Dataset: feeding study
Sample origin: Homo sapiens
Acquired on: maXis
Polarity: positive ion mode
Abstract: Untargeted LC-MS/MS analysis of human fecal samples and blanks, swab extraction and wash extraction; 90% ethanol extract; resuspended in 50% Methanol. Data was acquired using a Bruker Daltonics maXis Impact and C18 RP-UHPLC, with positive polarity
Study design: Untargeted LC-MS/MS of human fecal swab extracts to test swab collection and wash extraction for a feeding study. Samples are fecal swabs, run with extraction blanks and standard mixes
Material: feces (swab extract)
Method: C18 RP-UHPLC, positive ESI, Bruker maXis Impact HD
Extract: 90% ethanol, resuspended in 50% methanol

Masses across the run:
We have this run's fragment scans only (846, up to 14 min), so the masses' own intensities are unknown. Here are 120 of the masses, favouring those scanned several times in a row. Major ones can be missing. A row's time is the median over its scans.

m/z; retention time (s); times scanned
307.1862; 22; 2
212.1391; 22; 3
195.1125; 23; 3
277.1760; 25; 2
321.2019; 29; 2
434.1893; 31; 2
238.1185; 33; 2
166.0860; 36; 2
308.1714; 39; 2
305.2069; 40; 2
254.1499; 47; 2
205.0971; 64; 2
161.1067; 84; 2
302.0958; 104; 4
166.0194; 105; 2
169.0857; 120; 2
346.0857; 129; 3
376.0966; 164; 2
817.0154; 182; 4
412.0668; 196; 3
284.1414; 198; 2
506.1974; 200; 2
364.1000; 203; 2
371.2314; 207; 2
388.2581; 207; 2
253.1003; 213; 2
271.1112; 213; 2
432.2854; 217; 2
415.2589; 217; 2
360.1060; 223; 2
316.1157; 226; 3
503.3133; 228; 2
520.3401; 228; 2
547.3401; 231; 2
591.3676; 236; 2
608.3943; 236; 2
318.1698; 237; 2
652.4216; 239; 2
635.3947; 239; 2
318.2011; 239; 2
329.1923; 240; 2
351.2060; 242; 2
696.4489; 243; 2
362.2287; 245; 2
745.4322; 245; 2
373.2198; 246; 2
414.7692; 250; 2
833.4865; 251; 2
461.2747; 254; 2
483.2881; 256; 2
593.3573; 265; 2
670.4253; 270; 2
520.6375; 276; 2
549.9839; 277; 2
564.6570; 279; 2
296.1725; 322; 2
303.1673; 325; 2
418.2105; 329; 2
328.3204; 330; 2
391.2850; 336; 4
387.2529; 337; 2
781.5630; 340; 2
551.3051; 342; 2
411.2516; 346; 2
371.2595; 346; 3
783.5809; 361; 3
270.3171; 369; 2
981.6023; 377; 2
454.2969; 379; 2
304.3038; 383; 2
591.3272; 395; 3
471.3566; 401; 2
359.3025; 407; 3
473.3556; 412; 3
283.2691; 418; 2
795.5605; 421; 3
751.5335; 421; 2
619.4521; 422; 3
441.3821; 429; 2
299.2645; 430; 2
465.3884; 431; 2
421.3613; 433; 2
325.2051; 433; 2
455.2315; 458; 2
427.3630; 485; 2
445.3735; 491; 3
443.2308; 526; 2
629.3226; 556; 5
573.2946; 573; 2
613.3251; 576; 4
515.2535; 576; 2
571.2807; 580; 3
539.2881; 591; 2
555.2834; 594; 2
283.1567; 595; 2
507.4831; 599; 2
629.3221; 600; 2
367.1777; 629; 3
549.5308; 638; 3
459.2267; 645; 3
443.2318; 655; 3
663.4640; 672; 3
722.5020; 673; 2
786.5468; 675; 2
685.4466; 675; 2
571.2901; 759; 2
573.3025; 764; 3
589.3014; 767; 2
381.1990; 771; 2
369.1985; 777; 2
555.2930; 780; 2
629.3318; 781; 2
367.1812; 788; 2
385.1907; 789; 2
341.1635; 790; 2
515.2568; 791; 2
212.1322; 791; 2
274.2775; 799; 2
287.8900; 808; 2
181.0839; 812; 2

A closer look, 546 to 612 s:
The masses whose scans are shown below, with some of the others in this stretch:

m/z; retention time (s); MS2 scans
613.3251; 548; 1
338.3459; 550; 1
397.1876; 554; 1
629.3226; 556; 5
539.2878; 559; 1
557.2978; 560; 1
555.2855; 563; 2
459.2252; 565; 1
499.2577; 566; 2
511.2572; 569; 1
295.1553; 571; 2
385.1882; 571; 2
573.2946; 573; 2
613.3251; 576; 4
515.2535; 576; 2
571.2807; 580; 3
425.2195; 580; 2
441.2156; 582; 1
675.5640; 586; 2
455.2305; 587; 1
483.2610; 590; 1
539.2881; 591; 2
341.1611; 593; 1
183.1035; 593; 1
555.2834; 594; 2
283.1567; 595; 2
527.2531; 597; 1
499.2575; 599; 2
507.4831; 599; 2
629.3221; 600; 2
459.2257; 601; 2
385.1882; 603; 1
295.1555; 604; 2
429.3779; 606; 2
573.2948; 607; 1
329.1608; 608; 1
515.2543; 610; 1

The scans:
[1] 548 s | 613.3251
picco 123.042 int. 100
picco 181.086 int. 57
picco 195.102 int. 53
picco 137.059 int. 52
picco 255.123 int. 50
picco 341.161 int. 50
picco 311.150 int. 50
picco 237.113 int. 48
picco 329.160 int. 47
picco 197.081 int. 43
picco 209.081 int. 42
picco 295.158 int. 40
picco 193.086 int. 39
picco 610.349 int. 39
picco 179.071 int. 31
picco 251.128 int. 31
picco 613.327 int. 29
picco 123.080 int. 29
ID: Formula candidates: C31H49O12+, score 0.17; C35H50O7P+, score 0.09.

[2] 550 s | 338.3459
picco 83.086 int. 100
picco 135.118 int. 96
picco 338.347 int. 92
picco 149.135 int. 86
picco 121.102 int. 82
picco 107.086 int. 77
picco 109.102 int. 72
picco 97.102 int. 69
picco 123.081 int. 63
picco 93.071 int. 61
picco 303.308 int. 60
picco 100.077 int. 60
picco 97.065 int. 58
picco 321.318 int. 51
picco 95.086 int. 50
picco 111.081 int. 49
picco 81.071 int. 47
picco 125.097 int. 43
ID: Losses from the precursor: NH3 to 321.318, H2O + NH3 to 303.308. Low-mass fragments fit 135.118 C10H15+, 121.102 C9H13+, 109.102 C8H13+, 107.086 C8H11+, 97.102 C7H13+, 95.086 C7H11+, 93.071 C7H9+, 83.086 C6H11+, 81.071 C6H9+.

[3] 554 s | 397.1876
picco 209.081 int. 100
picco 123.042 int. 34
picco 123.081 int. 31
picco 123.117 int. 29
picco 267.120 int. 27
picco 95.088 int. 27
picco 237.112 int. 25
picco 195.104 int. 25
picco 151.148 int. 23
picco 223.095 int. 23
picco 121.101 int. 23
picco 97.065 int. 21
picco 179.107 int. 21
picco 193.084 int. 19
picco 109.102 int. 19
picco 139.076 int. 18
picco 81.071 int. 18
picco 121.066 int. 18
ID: Formula candidates: C20H29O8+, score 0.41; C21H25N4O4+, score 0.18. Low-mass fragments fit 151.148 C11H19+, 123.117 C9H15+, 109.102 C8H13+, 81.071 C6H9+.

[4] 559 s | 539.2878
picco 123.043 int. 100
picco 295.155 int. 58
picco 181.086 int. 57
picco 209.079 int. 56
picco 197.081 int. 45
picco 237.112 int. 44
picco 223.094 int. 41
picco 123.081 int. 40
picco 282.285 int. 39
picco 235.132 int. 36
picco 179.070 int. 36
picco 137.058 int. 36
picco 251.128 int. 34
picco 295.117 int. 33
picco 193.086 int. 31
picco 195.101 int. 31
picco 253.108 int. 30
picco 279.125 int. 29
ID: Formula candidates: C28H43O10+, score 0.14.

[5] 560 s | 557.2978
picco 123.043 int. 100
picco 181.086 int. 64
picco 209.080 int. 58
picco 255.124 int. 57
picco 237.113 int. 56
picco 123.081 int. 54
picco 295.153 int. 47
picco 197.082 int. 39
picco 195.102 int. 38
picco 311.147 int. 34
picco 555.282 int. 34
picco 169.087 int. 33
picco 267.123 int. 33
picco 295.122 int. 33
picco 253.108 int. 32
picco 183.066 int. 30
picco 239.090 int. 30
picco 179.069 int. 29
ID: Formula candidates: C28H45O11+, score 0.21.

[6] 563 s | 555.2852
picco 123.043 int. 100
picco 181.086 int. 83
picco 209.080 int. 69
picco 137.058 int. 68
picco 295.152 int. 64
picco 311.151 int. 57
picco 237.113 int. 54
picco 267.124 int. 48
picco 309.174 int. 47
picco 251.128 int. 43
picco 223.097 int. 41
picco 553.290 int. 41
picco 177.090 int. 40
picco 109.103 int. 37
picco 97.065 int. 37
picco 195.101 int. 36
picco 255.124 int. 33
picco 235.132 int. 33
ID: Low-mass fragments fit 109.103 C8H13+.

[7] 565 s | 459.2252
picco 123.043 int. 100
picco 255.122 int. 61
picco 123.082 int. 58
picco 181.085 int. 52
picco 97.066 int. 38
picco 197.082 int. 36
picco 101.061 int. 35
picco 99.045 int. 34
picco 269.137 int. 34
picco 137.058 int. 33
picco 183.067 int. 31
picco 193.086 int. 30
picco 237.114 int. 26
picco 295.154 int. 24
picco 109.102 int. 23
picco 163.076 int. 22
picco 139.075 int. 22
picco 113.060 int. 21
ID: Low-mass fragments fit 109.102 C8H13+.

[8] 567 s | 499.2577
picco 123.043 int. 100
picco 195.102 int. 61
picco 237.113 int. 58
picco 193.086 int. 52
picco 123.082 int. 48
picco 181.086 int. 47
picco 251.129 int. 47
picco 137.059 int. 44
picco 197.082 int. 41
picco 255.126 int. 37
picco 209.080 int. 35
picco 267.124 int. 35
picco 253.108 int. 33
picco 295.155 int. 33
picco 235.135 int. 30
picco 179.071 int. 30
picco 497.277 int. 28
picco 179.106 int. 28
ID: No confident match or formula.

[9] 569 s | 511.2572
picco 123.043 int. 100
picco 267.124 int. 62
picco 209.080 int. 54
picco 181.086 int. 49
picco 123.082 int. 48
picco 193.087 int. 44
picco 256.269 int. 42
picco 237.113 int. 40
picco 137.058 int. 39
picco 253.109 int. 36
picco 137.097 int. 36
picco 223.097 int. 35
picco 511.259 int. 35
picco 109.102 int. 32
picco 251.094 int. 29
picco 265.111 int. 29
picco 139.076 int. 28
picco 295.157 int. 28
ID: Low-mass fragments fit 109.102 C8H13+.

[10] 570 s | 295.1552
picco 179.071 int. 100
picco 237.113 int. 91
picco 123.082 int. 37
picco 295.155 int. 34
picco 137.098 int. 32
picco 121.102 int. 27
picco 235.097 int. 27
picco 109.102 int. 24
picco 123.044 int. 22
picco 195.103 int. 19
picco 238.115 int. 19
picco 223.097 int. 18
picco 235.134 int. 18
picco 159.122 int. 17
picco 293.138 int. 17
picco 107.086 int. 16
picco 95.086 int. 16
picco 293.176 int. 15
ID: Losses from the precursor: C2H4O2 to 235.134. Low-mass fragments fit 137.098 C9H13O+, 121.102 C9H13+, 109.102 C8H13+, 107.086 C8H11+, 95.086 C7H11+.

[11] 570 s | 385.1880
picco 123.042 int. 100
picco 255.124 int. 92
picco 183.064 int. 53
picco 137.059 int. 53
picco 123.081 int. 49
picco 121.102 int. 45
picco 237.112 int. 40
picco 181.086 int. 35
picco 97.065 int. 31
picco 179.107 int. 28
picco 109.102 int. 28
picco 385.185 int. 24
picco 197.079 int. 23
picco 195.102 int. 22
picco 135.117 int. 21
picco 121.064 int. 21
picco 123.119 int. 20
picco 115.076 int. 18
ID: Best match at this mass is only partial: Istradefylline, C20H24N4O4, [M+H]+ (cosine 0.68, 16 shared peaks). Formula candidates: C19H29O8+, score 0.26. Low-mass fragments fit 135.117 C10H15+, 121.102 C9H13+, 109.102 C8H13+.

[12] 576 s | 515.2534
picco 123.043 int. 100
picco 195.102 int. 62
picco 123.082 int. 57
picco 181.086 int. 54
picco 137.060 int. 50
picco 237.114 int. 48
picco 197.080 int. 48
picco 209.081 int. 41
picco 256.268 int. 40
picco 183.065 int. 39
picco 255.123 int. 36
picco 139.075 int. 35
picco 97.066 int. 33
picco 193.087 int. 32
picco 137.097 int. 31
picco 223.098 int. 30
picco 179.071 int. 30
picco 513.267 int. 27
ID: Low-mass fragments fit 97.066 C6H9O+.

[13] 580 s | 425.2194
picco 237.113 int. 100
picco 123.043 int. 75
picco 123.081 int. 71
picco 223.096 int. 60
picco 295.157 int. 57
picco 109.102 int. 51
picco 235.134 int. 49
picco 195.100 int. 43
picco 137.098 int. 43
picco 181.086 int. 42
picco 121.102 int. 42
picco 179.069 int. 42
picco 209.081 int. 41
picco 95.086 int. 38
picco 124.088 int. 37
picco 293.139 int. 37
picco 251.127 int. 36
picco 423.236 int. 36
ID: Best ion formula, uncertain: C20H34NaO8+. This scan alone may not settle the call. (p = 0.67).
Fragment ions:
  95.086 C7H11+
  109.102 C8H13+
  121.102 C9H13+
  181.086 C10H13O3+
  209.081 C11H13O4+
  235.134 C14H19O3+
  237.113 C13H17O4+
  295.157 C16H23O5+

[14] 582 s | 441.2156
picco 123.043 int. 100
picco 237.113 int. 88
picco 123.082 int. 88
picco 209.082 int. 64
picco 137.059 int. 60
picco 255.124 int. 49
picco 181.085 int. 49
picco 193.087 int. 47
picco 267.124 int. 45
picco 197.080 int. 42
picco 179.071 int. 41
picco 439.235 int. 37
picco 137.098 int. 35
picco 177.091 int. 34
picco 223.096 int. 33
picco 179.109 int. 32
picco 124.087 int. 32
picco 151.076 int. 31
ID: No confident match or formula.

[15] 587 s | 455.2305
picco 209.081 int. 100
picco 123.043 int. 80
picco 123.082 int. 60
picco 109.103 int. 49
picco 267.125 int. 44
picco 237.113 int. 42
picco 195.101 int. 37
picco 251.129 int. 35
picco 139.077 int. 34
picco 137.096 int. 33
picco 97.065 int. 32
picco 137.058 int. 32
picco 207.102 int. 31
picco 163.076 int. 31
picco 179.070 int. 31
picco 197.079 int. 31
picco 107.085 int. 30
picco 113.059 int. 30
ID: Likely formula C21H36O9 ([M+Na]+, ion C21H36NaO9+). This scan alone may not settle the call. (p = 0.76).
Fragment ions:
  97.065 C6H9O+
  107.085 C8H11+
  109.103 C8H13+
  137.096 C9H13O+
  163.076 C10H11O2+
  179.070 C10H11O3+
  207.102 C12H15O3+
  209.081 C11H13O4+
  237.113 C13H17O4+
  251.129 C14H19O4+
  267.125 C14H19O5+

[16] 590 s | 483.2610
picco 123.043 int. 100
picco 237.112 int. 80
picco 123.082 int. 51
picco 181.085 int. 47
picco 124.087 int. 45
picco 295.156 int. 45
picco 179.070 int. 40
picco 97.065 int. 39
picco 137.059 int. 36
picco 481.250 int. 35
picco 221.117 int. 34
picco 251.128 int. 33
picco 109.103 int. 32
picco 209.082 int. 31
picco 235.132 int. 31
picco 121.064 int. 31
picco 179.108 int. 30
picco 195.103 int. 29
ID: Formula candidates: C25H39O9+, score 0.23.

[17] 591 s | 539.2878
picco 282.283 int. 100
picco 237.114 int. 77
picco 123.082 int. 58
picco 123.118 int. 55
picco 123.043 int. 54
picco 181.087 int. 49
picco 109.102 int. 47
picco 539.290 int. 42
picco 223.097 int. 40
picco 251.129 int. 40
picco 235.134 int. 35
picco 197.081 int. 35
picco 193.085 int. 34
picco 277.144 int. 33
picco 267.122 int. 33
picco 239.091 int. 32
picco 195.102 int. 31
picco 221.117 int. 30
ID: Low-mass fragments fit 123.118 C9H15+, 109.102 C8H13+.

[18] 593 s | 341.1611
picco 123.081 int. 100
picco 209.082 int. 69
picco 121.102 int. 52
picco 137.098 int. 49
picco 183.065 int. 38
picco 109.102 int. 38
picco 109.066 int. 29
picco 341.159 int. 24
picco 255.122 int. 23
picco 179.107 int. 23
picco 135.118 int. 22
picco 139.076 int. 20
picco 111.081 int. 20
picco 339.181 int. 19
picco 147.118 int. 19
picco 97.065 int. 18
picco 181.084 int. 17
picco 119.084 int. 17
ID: Likely formula C15H26O7 ([M+Na]+, ion C15H26NaO7+). This scan alone may not settle the call. (p = 0.73).
Fragment ions:
  97.065 C6H9O+
  109.066 C7H9O+
  109.102 C8H13+
  111.081 C7H11O+
  121.102 C9H13+
  135.118 C10H15+
  139.076 C8H11O2+
  147.118 C11H15+
  179.107 C11H15O2+
  183.065 C9H11O4+
  341.159 C15H26NaO7+ precursor

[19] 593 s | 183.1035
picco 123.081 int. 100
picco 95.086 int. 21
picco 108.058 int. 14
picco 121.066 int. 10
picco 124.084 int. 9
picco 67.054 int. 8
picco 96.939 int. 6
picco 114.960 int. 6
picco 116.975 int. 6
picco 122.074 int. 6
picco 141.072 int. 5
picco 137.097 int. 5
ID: Best ion formula, uncertain: C10H15O3+. This scan alone may not settle the call. (p = 0.85).
Fragment ions:
  67.054 C5H7+
  95.086 C7H11+ loss of C3H4O3
  137.097 C9H13O+ loss of CH2O2

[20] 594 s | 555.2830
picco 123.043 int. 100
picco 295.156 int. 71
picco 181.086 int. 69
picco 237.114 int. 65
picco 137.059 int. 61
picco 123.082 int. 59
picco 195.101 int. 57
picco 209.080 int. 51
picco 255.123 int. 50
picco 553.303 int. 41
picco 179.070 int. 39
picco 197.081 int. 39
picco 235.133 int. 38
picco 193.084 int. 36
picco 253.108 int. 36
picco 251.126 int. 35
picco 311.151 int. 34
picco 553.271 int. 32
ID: Formula candidates: C28H43O11+, score 0.17.

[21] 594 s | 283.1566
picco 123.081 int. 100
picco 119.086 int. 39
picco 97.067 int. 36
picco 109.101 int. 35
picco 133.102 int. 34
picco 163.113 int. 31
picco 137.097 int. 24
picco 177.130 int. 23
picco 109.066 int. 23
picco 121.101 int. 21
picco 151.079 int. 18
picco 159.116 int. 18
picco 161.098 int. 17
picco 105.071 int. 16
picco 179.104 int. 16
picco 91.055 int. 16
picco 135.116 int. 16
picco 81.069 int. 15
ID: Likely artemisinin, CC1CCC2C(C)C(=O)OC3OC4(C)CCC1C32OO4 (C15H22O5, [M+H]+). (p = 0.71).
Candidates for C15H22O5 [M+H]+, with the chance of each:
  artemisinin, CC1CCC2C(C)C(=O)OC3OC4(C)CCC1C32OO4: 0.71
  CC1CCC2CC(=O)OC3(C)OC4(C)CCC1C23OO4: 0.05
  CC1CCC23OOC(C)(O2)C2OC3(C1)C(C)C(=O)C2C: 0.04
  CC1COC2OC3(C)CCC4C(C)C(=O)CC1C24OO3: 0.03
  other: 0.17
Fragment ions:
  81.069 C6H9+
  91.055 C7H7+
  105.071 C8H9+
  109.066 C7H9O+
  109.101 C8H13+
  119.086 C9H11+
  121.101 C9H13+
  133.102 C10H13+
  135.116 C10H15+
  137.097 C9H13O+
  159.116 C12H15+
  163.113 C11H15O+
  179.104 C11H15O2+

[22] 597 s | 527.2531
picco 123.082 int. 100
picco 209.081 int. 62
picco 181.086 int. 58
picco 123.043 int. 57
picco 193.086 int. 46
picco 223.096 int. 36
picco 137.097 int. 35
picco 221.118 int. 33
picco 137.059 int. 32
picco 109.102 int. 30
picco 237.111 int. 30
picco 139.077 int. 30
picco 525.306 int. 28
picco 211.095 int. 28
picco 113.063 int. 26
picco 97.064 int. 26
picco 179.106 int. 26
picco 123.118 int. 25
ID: Low-mass fragments fit 137.097 C9H13O+, 123.118 C9H15+, 109.102 C8H13+.

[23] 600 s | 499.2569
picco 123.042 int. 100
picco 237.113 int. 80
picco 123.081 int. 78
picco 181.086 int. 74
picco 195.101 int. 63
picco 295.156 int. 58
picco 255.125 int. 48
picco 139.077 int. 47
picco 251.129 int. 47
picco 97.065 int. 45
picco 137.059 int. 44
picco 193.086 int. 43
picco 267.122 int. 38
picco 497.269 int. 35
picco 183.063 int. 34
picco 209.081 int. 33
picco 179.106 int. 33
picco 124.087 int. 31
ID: Best ion formula, uncertain: C23H40NaO10+. (p = 0.56).
Fragment ions:
  97.065 C6H9O+
  137.059 C8H9O2+
  139.077 C8H11O2+
  181.086 C10H13O3+
  193.086 C11H13O3+
  195.101 C11H15O3+
  209.081 C11H13O4+
  237.113 C13H17O4+
  251.129 C14H19O4+
  255.125 C13H19O5+
  295.156 C16H23O5+

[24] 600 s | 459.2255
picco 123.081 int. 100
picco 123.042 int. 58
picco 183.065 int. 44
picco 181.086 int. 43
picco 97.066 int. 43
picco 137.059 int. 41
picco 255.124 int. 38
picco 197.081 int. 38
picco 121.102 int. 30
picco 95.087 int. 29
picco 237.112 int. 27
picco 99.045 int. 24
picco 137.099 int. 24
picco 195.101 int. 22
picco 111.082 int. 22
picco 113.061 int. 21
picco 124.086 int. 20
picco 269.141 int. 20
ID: Low-mass fragments fit 121.102 C9H13+, 113.061 C6H9O2+, 111.082 C7H11O+, 99.045 C5H7O2+, 95.087 C7H11+.

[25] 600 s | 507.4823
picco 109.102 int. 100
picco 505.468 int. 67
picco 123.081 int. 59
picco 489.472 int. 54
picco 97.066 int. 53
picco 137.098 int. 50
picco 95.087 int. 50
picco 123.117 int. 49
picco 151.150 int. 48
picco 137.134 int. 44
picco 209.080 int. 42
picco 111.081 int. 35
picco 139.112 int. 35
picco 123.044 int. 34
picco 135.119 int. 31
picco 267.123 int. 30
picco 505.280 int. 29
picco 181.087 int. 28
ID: Formula candidates: C32H63N2O2+, score 0.32. Losses from the precursor: H2O to 489.472. Low-mass fragments fit 137.134 C10H17+, 123.117 C9H15+, 109.102 C8H13+, 95.087 C7H11+.

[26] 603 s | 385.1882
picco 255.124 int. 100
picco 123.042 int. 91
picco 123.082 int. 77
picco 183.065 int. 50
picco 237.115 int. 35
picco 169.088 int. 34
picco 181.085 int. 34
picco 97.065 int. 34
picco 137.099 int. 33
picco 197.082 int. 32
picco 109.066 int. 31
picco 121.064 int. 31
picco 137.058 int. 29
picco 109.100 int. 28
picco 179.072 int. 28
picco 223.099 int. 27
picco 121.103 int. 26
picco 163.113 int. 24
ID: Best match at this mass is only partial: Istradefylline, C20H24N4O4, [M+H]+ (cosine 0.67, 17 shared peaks). Formula candidates: C20H25N4O4+, score 0.14. Low-mass fragments fit 121.103 C9H13+, 109.066 C7H9O+.

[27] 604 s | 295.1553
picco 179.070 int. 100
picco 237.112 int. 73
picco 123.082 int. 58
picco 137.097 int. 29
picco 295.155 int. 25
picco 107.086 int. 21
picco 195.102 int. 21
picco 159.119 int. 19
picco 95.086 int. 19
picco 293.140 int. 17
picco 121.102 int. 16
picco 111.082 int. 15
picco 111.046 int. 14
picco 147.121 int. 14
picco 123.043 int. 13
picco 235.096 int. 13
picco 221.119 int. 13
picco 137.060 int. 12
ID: Best ion formula, uncertain: C14H24NaO5+. This scan alone may not settle the call.

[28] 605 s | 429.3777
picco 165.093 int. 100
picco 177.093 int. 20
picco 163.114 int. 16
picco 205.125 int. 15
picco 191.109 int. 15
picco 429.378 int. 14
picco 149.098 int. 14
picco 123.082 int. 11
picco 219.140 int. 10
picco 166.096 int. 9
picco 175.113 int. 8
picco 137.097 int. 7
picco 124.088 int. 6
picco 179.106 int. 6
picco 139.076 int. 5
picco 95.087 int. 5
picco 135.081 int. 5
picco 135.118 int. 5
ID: The ion is C29H49O2+. This scan alone may not settle the call.

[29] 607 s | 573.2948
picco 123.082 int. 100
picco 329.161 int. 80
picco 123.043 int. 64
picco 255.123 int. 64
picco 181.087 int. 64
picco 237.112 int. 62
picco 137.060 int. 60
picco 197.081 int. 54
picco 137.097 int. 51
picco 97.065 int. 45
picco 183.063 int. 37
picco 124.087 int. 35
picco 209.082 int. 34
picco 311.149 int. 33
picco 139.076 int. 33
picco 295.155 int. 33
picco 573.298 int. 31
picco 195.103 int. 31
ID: Formula candidates: C28H45O12+, score 0.14.

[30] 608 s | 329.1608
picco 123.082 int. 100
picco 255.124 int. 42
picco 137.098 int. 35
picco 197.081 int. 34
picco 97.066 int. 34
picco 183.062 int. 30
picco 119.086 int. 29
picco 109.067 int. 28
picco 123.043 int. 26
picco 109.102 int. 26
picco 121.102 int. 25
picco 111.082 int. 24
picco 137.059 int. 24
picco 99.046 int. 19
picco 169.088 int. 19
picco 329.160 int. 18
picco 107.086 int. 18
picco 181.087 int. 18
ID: Low-mass fragments fit 121.102 C9H13+, 119.086 C9H11+, 109.102 C8H13+, 107.086 C8H11+.

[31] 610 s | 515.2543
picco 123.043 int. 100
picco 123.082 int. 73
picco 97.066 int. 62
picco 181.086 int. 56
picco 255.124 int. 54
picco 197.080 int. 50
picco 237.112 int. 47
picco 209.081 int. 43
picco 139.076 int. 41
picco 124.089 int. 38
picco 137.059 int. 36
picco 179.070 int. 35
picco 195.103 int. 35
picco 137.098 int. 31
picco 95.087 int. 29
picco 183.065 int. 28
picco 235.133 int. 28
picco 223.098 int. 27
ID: Low-mass fragments fit 95.087 C7H11+.

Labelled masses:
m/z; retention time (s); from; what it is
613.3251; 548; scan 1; unlabelled
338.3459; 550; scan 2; unlabelled
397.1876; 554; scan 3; unlabelled
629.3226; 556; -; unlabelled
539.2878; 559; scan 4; unlabelled
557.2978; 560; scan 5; unlabelled
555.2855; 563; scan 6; unlabelled
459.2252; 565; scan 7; unlabelled
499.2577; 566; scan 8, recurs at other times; unlabelled (perhaps background, or a peak's tail)
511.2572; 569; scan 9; unlabelled
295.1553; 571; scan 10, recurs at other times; unlabelled (perhaps background, or a peak's tail)
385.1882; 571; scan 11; unlabelled
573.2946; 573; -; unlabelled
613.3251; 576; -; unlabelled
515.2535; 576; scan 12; unlabelled
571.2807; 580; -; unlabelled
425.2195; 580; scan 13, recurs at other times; tentatively C20H34NaO8+ (perhaps background, or a peak's tail)
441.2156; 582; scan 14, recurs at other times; unlabelled (perhaps background, or a peak's tail)
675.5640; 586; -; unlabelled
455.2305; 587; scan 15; probably C21H36O9 [M+Na]+
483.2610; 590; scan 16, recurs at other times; unlabelled (perhaps background, or a peak's tail)
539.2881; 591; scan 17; unlabelled
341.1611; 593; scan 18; probably C15H26O7 [M+Na]+
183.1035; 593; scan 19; tentatively C10H15O3+
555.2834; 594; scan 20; unlabelled
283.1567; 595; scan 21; likely artemisinin, C15H22O5 [M+H]+
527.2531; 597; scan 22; unlabelled
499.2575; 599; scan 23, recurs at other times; tentatively C23H40NaO10+ (perhaps background, or a peak's tail)
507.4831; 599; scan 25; unlabelled
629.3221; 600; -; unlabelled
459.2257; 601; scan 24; unlabelled
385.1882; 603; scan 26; unlabelled
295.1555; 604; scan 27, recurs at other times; tentatively C14H24NaO5+ (perhaps background, or a peak's tail)
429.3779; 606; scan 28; probably C29H49O2+
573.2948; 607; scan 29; unlabelled
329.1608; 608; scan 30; unlabelled
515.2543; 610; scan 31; unlabelled